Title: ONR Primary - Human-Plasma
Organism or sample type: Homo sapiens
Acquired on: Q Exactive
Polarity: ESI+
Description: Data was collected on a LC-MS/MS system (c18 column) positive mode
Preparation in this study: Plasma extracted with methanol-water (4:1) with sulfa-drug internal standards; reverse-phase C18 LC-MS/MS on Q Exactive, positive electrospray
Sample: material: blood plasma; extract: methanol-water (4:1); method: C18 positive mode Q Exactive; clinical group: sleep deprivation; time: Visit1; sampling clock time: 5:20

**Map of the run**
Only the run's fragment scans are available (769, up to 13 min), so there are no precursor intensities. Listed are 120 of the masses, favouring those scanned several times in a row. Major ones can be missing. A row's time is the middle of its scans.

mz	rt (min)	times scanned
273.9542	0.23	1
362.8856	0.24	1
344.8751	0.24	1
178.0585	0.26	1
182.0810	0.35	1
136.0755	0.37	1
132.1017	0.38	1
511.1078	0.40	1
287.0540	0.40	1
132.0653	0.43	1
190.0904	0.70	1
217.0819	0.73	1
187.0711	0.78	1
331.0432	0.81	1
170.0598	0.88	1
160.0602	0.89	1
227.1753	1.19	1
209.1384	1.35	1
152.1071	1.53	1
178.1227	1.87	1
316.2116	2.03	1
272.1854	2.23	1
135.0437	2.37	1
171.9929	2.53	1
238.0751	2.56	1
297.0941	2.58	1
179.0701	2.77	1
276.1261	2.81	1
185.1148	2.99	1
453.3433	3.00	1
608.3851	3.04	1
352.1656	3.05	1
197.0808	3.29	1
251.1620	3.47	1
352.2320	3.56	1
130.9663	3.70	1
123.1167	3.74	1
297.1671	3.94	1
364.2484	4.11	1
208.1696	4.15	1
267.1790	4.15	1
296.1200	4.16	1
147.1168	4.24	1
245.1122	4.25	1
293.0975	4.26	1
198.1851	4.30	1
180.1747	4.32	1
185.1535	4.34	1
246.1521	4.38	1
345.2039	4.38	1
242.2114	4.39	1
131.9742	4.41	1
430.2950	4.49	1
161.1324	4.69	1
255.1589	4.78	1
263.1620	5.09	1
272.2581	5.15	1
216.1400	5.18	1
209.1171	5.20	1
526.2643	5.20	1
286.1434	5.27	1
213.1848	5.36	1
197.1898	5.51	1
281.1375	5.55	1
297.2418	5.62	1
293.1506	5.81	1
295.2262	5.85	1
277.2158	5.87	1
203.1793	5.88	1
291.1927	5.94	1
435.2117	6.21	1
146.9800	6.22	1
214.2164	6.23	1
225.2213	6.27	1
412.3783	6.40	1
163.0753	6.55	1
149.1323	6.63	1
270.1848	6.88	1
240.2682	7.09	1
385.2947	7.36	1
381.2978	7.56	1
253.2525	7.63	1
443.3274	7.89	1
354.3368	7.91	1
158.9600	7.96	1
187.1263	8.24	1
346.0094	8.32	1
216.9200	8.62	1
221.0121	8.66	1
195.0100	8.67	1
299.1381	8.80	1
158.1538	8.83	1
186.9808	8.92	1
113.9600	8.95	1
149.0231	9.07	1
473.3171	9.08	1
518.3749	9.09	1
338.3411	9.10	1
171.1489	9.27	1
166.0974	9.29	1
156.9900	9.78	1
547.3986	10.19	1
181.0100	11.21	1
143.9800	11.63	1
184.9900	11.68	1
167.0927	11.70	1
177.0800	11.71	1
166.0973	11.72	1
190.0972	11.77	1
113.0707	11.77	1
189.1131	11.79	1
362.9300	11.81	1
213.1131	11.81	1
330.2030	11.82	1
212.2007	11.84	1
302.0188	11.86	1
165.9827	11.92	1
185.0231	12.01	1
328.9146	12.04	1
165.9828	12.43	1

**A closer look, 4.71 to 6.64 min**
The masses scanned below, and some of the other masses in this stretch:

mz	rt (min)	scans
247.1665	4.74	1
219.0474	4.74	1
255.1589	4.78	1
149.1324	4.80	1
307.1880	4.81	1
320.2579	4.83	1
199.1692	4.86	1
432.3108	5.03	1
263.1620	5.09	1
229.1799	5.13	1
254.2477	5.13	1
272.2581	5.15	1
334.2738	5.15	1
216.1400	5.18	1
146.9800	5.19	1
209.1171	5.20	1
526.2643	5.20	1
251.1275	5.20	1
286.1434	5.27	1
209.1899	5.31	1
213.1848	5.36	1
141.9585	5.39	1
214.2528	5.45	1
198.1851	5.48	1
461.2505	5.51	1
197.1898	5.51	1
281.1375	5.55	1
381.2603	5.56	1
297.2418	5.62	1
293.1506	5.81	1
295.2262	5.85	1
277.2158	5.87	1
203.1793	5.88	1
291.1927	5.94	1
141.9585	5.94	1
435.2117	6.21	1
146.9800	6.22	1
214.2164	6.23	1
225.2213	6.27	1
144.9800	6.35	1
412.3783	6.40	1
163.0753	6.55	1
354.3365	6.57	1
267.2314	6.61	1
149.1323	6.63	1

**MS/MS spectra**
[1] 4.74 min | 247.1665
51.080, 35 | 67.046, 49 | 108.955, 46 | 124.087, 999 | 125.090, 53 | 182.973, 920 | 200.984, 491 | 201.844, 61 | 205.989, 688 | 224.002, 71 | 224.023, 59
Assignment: Tentative composition C12H19N6+. Another ion of the same compound would help confirm this. Much of the strong signal is not assigned to this ion.

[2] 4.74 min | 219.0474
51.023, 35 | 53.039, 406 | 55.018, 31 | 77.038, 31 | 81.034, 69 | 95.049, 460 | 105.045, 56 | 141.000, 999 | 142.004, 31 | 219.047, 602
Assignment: [M+H]+ of Diphenylsulfone (C12H10O2S); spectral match. O=S(=O)(c1ccccc1)c1ccccc1. Class: Benzenoids > Benzene and substituted derivatives.
Peak formulas, by exact mass: 219.047 = C12H11O2S+ precursor | 141.000 = C6H5O2S+ (*S(=O)(=O)c1ccccc1) | 95.049 = C6H7O+ loss of C6H4OS | 81.034 = C5H5O+ loss of C7H6OS | 77.038 = C6H5+ phenyl | 55.018 = C3H3O+ loss of C9H8OS | 53.039 = C4H5+ loss of C8H6O2S | 51.023 = C4H3+ loss of C8H8O2S

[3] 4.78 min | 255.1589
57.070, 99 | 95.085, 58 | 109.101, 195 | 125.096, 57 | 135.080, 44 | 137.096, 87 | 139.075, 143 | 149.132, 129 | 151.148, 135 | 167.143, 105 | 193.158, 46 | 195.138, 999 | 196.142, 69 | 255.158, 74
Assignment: Composition C14H23O4+; not identified further.
Peak formulas, by exact mass: 255.158 = C14H23O4+ precursor | 195.138 = C12H19O2+ loss of C2H4O2 | 193.158 = C13H21O+ loss of CH2O3 | 167.143 = C11H19O+ loss of C3H4O3 | 151.148 = C11H19+ loss of C3H4O4 | 149.132 = C11H17+ loss of C3H6O4 | 139.075 = C8H11O2+ loss of C6H12O2 | 137.096 = C9H13O+ loss of C5H10O3 | 135.080 = C9H11O+ loss of C5H12O3 | 125.096 = C8H13O+ loss of C6H10O3 | 109.101 = C8H13+ loss of C6H10O4 | 95.085 = C7H11+ loss of C7H12O4 | 57.070 = C4H9+ loss of C10H14O4

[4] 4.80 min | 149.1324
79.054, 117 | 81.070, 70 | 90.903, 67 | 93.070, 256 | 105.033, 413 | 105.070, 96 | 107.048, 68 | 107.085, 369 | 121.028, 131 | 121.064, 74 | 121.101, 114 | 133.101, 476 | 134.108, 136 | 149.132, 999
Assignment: Composition C11H17+; not identified further.
Peak formulas, by exact mass: 149.132 = C11H17+ precursor | 134.108 = C10H14+• | 133.101 = C10H13+ loss of CH4 | 121.101 = C9H13+ loss of C2H4 | 107.085 = C8H11+ loss of C3H6 | 105.070 = C8H9+ loss of C3H8 | 93.070 = C7H9+ loss of C4H8 | 81.070 = C6H9+ loss of C5H8 | 79.054 = C6H7+ loss of C5H10

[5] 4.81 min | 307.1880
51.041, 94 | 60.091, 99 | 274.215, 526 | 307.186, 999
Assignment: Composition C16H28NaO4+; not identified further. Another ion of the same compound would help confirm this.

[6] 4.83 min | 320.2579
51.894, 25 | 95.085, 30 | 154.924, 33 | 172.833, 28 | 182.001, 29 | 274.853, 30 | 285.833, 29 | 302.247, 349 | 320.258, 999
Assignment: Composition C20H34NO2+; not identified further.
Peak formulas, by exact mass: 320.258 = C20H34NO2+ precursor | 302.247 = C20H32NO+ loss of H2O | 95.085 = C7H11+

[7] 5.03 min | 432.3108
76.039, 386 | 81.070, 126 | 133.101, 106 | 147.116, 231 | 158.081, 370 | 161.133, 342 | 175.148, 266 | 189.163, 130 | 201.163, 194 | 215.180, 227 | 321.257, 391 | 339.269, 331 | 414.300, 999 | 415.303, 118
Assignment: Composition C26H42NO4+; not identified further. Class: Steroids and steroid derivatives.
Peak formulas, by exact mass: 414.300 = C26H40NO3+ loss of H2O | 339.269 = C24H35O+ loss of C2H7NO3 | 321.257 = C24H33+ | 215.180 = C16H23+ | 201.163 = C15H21+ | 189.163 = C14H21+ | 175.148 = C13H19+ | 161.133 = C12H17+ | 158.081 = C7H12NO3+ | 147.116 = C11H15+ | 133.101 = C10H13+ | 81.070 = C6H9+ | 76.039 = C2H6NO2+

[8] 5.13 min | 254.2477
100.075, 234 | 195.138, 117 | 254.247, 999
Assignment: Composition C16H32NO+; not identified further.
Peak formulas, by exact mass: 254.247 = C16H32NO+ precursor | 100.075 = C5H10NO+ loss of C11H22

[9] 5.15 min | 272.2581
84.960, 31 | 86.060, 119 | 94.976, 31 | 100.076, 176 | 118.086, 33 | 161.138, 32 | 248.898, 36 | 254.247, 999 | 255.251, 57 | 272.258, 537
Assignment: C16H34NO2+; most likely C16H33NO2 as [M+H]+. No structure assigned.
Structure candidates for C16H33NO2 [M+H]+, most likely first: CCCCCCCCCCCCN1CCOC(O)C1 (in silico) (0.11) | something else (0.89)
Peak formulas, by exact mass: 272.258 = C16H34NO2+ precursor | 254.247 = C16H32NO+ loss of H2O | 100.076 = C5H10NO+ loss of C11H24O | 86.060 = C4H8NO+ loss of C12H26O

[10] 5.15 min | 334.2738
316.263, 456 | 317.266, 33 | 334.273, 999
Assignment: Composition C21H36NO2+; not identified further.
Peak formulas, by exact mass: 334.273 = C21H36NO2+ precursor | 316.263 = C21H34NO+ loss of H2O

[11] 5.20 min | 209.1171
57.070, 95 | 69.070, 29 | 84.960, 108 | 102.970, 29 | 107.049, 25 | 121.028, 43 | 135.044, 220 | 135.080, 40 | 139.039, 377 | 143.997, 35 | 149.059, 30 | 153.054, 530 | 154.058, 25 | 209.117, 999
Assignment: Composition C12H17O3+; not identified further.
Peak formulas, by exact mass: 209.117 = C12H17O3+ precursor | 153.054 = C8H9O3+ loss of C4H8 | 149.059 = C9H9O2+ loss of C3H8O | 139.039 = C7H7O3+ loss of C5H10 | 135.080 = C9H11O+ loss of C3H6O2 | 135.044 = C8H7O2+ loss of C4H10O | 121.028 = C7H5O2+ loss of C5H12O | 107.049 = C7H7O+ loss of C5H10O2 | 69.070 = C5H9+ loss of C7H8O3 | 57.070 = C4H9+ loss of C8H8O3

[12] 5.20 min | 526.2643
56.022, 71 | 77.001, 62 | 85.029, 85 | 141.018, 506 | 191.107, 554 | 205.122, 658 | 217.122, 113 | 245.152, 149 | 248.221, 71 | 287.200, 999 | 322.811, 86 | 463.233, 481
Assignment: C26H40NO10+; most likely C26H36O10 as [M+NH4]+. No structure assigned.
Peak formulas, by exact mass: 463.233 = C25H35O8+ loss of CH5NO2 | 287.200 = C19H27O2+ | 248.221 = C13H30NO3+ | 217.122 = C14H17O2+ | 205.122 = C13H17O2+ | 191.107 = C12H15O2+ | 141.018 = C6H5O4+ | 85.029 = C4H5O2+

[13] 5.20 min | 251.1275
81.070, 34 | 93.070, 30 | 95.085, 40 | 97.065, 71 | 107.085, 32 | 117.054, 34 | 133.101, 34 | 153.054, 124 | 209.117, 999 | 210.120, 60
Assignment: Composition C14H19O4+; not identified further.
Structure candidates, most likely first: CCCCCc1oc(CCC(=O)O)c(C(=O)O)c1C as [M+H-H2O]+ (0.12) | (7-methoxy-2,2-dimethyl-3,4-dihydrochromen-6-yl) acetate, COc1cc2c(cc1OC(C)=O)CCC(C)(C)O2 as [M+H]+ (0.10) | something else (0.78)
Peak formulas, by exact mass: 209.117 = C12H17O3+ loss of C2H2O | 153.054 = C8H9O3+ loss of C6H10O | 97.065 = C6H9O+ loss of C8H10O3 | 95.085 = C7H11+ loss of C7H8O4

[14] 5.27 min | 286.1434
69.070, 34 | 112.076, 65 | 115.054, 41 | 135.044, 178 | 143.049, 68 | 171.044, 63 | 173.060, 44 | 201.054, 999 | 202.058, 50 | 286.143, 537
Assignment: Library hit: Piperine; C17H19NO3; [M+H]+; O=C(C=CC=Cc1ccc2c(c1)OCO2)N1CCCCC1. Belongs to Alkaloids and derivatives.
Peak formulas, by exact mass: 286.143 = C17H20NO3+ precursor | 201.054 = C12H9O3+ (*C(=O)C=CC=Cc1ccc2c(c1)OCO2) | 173.060 = C11H9O2+ (*C=CC=Cc1ccc2c(c1)OCO2) | 171.044 = C11H7O2+ loss of C6H13NO | 143.049 = C10H7O+ loss of C7H13NO2 | 135.044 = C8H7O2+ loss of C9H13NO | 115.054 = C9H7+ loss of C8H13NO3 | 112.076 = C6H10NO+ (*C(=O)N1CCCCC1) | 69.070 = C5H9+

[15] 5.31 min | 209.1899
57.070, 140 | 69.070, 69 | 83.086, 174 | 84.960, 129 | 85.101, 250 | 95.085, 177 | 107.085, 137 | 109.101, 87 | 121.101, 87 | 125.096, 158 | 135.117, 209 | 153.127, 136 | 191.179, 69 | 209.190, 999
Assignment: Composition C14H25O+; not identified further.
Peak formulas, by exact mass: 209.190 = C14H25O+ precursor | 191.179 = C14H23+ loss of H2O | 153.127 = C10H17O+ loss of C4H8 | 135.117 = C10H15+ loss of C4H10O | 125.096 = C8H13O+ loss of C6H12 | 121.101 = C9H13+ loss of C5H12O | 109.101 = C8H13+ loss of C6H12O | 107.085 = C8H11+ loss of C6H14O | 95.085 = C7H11+ loss of C7H14O | 85.101 = C6H13+ loss of C8H12O | 83.086 = C6H11+ loss of C8H14O | 69.070 = C5H9+ loss of C9H16O | 57.070 = C4H9+ loss of C10H16O

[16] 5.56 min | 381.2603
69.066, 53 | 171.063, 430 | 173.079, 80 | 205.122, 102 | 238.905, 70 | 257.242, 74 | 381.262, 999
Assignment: Tentative composition C20H38NaO5+.
Peak formulas, by exact mass: 381.262 = C20H38NaO5+ precursor | 205.122 = C13H17O2+ | 173.079 = C6H14NaO4+ | 171.063 = C6H12NaO4+

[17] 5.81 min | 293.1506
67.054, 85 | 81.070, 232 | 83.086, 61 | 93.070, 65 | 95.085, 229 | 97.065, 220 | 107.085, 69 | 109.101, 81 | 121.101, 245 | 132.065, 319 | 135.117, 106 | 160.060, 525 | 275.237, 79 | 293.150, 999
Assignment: Low-mass fragments fit 160.060 C6H10NO4+, 135.117 C10H15+, 132.065 C5H10NO3+, 121.101 C9H13+, 109.101 C8H13+, 107.085 C8H11+, 97.065 C6H9O+, 95.085 C7H11+, 93.070 C7H9+, 83.086 C6H11+, 81.070 C6H9+, 67.054 C5H7+. Formula: undetermined. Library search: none.

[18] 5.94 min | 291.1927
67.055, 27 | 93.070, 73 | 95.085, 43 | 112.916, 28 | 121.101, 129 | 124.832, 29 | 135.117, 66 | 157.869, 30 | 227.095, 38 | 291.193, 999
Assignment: Composition C16H28NaO3+; not identified further. Another ion of the same compound would help confirm this.
Peak formulas, by exact mass: 291.193 = C16H28NaO3+ precursor | 135.117 = C10H15+ loss of C6H13NaO3 | 121.101 = C9H13+ loss of C7H15NaO3 | 95.085 = C7H11+ loss of C9H17NaO3 | 93.070 = C7H9+ loss of C9H19NaO3 | 67.055 = C5H7+

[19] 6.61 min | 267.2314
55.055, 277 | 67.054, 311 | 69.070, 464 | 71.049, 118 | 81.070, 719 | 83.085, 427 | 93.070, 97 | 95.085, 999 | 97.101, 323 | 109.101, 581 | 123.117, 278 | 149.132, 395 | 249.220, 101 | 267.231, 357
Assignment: Composition C17H31O2+; not identified further.
Peak formulas, by exact mass: 267.231 = C17H31O2+ precursor | 249.220 = C17H29O+ loss of H2O | 149.132 = C11H17+ loss of C6H14O2 | 123.117 = C9H15+ loss of C8H16O2 | 109.101 = C8H13+ loss of C9H18O2 | 97.101 = C7H13+ loss of C10H18O2 | 95.085 = C7H11+ loss of C10H20O2 | 93.070 = C7H9+ loss of C10H22O2 | 83.085 = C6H11+ loss of C11H20O2 | 81.070 = C6H9+ loss of C11H22O2 | 71.049 = C4H7O+ loss of C13H24O | 69.070 = C5H9+ loss of C12H22O2 | 67.054 = C5H7+ | 55.055 = C4H7+

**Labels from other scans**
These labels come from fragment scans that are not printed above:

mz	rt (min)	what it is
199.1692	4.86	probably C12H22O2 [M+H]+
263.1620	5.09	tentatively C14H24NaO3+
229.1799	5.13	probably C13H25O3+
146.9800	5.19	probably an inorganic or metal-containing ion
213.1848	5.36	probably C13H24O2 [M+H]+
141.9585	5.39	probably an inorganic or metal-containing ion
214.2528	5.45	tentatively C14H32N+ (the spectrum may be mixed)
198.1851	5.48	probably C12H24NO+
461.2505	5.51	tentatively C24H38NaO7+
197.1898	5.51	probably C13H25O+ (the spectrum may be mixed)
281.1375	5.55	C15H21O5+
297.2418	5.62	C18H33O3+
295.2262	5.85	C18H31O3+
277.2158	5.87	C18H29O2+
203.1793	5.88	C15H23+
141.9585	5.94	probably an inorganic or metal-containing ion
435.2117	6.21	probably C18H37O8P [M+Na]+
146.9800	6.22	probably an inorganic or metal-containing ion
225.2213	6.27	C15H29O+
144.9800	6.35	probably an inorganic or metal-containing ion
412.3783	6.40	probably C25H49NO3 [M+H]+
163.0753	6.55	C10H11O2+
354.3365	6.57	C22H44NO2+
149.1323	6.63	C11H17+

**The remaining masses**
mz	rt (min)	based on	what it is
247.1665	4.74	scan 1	tentatively C12H19N6+ (the spectrum may be mixed)
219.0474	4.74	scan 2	putatively Diphenylsulfone, C12H10O2S [M+H]+, usually a lab contaminant
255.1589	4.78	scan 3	C14H23O4+
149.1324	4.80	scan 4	C11H17+
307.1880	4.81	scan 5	probably C16H28NaO4+
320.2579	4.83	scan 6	C20H34NO2+
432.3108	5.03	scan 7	C26H42NO4+
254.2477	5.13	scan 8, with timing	probably [M+H-H2O]+ of the molecule that gives 272.2581 (C16H33NO2)
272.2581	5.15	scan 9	probably C16H33NO2 [M+H]+
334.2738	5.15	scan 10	C21H36NO2+
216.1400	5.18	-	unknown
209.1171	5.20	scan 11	C12H17O3+
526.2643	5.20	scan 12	probably C26H36O10 [M+NH4]+
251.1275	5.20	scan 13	C14H19O4+
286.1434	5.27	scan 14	putatively Piperine, C17H19NO3 [M+H]+
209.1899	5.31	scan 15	C14H25O+
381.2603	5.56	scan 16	tentatively C20H38NaO5+
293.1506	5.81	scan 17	unknown
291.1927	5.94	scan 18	probably C16H28NaO3+
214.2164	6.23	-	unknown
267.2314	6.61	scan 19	C17H31O2+

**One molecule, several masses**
- At 5.15 min, 2 masses probably come from one molecule, C16H33NO2: 272.2581 [M+H]+ and 254.2477 [M+H-H2O]+.